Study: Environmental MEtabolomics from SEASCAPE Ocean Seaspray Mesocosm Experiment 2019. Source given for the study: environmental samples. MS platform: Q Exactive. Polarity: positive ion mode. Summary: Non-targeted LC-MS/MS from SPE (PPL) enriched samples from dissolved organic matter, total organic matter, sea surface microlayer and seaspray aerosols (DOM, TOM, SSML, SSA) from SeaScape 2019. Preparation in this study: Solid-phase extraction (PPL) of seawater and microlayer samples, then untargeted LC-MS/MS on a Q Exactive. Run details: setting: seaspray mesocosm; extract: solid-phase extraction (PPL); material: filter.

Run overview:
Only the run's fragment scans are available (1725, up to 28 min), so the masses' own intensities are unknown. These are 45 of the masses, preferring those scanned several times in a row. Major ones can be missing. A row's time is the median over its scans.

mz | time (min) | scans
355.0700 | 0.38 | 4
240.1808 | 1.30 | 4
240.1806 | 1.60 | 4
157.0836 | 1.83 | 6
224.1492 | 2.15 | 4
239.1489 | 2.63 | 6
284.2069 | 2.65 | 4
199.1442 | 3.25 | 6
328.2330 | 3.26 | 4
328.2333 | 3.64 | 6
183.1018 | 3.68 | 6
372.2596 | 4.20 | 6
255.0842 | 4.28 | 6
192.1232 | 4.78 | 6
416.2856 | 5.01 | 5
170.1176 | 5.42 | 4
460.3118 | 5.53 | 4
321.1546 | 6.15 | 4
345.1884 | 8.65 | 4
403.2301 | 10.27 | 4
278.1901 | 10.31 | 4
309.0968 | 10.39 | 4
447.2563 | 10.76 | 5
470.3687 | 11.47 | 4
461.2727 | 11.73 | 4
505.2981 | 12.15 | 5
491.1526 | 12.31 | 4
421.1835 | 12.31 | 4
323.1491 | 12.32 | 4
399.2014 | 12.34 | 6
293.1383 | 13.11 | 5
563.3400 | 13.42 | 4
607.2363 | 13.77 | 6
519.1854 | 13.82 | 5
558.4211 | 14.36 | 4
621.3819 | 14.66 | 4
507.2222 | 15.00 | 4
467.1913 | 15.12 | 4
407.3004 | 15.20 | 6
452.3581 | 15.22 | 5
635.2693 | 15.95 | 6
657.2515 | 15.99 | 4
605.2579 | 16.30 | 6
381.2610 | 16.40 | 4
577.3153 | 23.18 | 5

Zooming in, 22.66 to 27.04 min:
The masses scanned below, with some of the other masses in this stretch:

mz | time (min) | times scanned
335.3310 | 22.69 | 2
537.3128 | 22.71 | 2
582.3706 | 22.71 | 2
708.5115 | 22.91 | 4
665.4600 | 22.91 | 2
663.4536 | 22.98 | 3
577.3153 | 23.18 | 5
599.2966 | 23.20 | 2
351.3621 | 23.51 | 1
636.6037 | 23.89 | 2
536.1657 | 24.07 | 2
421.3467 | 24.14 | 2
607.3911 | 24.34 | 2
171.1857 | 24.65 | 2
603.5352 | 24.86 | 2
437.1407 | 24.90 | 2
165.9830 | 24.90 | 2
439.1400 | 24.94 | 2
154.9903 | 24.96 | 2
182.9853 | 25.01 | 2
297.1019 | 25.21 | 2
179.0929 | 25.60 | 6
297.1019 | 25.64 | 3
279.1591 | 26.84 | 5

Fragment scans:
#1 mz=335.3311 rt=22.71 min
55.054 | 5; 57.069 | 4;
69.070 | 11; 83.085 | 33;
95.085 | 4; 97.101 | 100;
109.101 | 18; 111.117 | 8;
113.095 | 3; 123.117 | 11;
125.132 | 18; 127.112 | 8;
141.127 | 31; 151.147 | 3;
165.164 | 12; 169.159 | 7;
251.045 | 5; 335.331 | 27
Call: The ion is C23H43O+.
Assigned peaks: 55.054 C4H7+; 57.069 C4H9+; 69.070 C5H9+; 83.085 C6H11+; 97.101 C7H13+; 109.101 C8H13+; 111.117 C8H15+; 123.117 C9H15+; 125.132 C9H17+; 127.112 C8H15O+; 141.127 C9H17O+ (C14H26 lost); 165.164 C12H21+ (C11H22O lost); 169.159 C11H21O+ (C12H22 lost); 335.331 C23H43O+ (precursor)

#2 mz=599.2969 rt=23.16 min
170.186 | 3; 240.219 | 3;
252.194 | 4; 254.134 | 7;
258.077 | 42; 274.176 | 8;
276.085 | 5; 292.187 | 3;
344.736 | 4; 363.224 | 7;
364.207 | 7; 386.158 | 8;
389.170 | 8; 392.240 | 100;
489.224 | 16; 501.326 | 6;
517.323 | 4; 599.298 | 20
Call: Best ion formula, uncertain: C27H48N2NaO9S+.
Assigned peaks: 252.194 C13H27NNaO2+; 258.077 C9H17NNaO4S+; 489.224 C20H38N2NaO8S+ (C7H10O lost); 517.323 C27H46N2NaO6+ (H2O3S lost); 599.298 C27H48N2NaO9S+ (precursor)

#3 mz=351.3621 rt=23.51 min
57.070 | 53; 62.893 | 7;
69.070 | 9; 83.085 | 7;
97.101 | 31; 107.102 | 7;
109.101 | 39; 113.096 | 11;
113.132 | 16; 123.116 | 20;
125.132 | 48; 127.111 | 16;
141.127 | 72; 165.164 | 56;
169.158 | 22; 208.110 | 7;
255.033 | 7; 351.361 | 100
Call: Best ion formula, uncertain: C24H47O+.
Assigned peaks: 57.070 C4H9+; 69.070 C5H9+; 83.085 C6H11+; 97.101 C7H13+; 109.101 C8H13+; 113.096 C7H13O+; 113.132 C8H17+; 123.116 C9H15+; 125.132 C9H17+; 127.111 C8H15O+; 141.127 C9H17O+; 165.164 C12H21+ (C12H26O lost); 169.158 C11H21O+ (C13H26 lost); 351.361 C24H47O+ (precursor)

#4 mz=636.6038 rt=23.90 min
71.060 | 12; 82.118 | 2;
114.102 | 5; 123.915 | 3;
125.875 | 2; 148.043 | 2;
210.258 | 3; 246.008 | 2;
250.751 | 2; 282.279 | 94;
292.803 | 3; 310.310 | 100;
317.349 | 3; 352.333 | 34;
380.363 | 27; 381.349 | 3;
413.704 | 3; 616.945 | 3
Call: Formula candidates: C39H78N3O3+ 0.67. If right, neutral C39H77N3O3, [M+H]+. If C39H78N3O3+: fragment formulas: 380.363 C23H46N3O+, 352.333 C21H42N3O+, 310.310 C20H40NO+, 282.279 C18H36NO+, 114.102 C5H12N3+, 71.060 C3H7N2+. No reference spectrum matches.

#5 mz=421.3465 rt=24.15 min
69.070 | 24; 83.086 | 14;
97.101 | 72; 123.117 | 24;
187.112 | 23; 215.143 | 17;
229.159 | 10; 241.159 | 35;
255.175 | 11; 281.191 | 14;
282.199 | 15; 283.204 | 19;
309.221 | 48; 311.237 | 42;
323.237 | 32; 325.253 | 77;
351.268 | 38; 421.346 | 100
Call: The ion is C30H45O+.
Assigned peaks: 69.070 C5H9+; 83.086 C6H11+; 97.101 C7H13+; 123.117 C9H15+; 187.112 C13H15O+; 215.143 C15H19O+; 229.159 C16H21O+ (C14H24 lost); 241.159 C17H21O+ (C13H24 lost); 281.191 C20H25O+ (C10H20 lost); 309.221 C22H29O+ (C8H16 lost); 311.237 C22H31O+ (C8H14 lost); 323.237 C23H31O+ (C7H14 lost); 325.253 C23H33O+ (C7H12 lost); 351.268 C25H35O+ (C5H10 lost); 421.346 C30H45O+ (precursor)

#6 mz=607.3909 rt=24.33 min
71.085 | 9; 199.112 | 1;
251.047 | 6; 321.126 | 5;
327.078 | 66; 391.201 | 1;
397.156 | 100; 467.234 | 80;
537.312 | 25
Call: Ion C38H56O4P+, likely [M+H]+ of C38H55O4P; structure open.
Assigned peaks: 71.085 C5H11+; 251.047 C12H12O4P+; 321.126 C17H22O4P+; 327.078 C18H16O4P+; 397.156 C23H26O4P+; 467.234 C28H36O4P+ (C10H20 lost); 537.312 C33H46O4P+ (C5H10 lost)
Structure candidates for C38H55O4P [M+H]+, most likely first: CCC(C)(C)c1ccc(OP(=O)(Oc2ccccc2)Oc2ccc(C(C)(C)CC)cc2C(C)(C)CC)c(C(C)(C)CC)c1 (in silico) 11%; CCC(C)(C)c1ccc(OP(=O)(Oc2ccc(C(C)(C)CC)cc2)Oc2ccc(C(C)(C)CC)cc2C(C)(C)CC)cc1 (in silico) 5%; not listed 84%

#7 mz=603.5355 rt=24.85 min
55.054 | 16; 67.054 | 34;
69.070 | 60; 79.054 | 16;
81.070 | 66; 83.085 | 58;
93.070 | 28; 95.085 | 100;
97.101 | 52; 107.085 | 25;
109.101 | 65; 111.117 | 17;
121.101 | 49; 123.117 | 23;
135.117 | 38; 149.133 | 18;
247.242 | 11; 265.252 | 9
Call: Ion C39H71O4+, likely [M+H-H2O]+ of C39H72O5; structure open.
Assigned peaks: 55.054 C4H7+; 67.054 C5H7+; 69.070 C5H9+; 79.054 C6H7+; 81.070 C6H9+; 83.085 C6H11+; 93.070 C7H9+; 95.085 C7H11+; 97.101 C7H13+; 107.085 C8H11+; 109.101 C8H13+; 111.117 C8H15+; 121.101 C9H13+; 123.117 C9H15+; 135.117 C10H15+; 149.133 C11H17+; 247.242 C18H31+; 265.252 C18H33O+

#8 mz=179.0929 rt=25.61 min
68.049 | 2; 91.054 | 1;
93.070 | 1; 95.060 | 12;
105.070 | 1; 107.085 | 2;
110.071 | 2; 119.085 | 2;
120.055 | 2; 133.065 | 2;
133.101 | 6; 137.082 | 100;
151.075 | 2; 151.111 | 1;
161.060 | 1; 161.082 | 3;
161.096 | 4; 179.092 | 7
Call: The ion is C8H11N4O+.
Assigned peaks: 95.060 C5H7N2+ (C3H4N2O lost); 137.082 C6H9N4+ (C2H2O lost); 179.092 C8H11N4O+ (precursor)

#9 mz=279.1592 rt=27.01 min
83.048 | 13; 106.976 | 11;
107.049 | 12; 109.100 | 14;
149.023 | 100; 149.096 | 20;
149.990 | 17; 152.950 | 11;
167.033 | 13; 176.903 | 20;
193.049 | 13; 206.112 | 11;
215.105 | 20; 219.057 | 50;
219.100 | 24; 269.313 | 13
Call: Ion C16H23O4+, likely [M+H]+ of C16H22O4; structure open.

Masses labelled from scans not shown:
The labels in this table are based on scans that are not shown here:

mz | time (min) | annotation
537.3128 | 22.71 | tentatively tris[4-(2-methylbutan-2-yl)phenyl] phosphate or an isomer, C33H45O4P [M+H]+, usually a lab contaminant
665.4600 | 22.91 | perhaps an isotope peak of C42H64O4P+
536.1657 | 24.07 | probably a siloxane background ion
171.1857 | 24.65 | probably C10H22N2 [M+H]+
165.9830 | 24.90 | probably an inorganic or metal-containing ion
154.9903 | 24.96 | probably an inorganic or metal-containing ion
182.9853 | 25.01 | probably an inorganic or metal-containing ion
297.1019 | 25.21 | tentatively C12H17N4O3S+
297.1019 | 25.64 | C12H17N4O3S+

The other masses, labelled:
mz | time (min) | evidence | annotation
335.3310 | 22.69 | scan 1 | C23H43O+
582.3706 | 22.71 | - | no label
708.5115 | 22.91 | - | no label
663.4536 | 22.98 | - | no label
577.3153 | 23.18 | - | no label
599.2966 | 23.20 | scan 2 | tentatively C27H48N2NaO9S+
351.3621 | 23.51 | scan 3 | tentatively C24H47O+
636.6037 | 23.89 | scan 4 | no label
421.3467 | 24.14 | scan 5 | C30H45O+
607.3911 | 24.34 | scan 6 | probably C38H55O4P [M+H]+
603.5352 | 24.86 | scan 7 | probably C39H72O5 [M+H-H2O]+
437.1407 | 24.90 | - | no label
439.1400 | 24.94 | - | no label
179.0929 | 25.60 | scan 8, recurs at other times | C8H11N4O+ (perhaps background, or a peak's tail)
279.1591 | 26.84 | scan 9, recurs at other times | probably C16H22O4 [M+H]+ (perhaps background, or a peak's tail)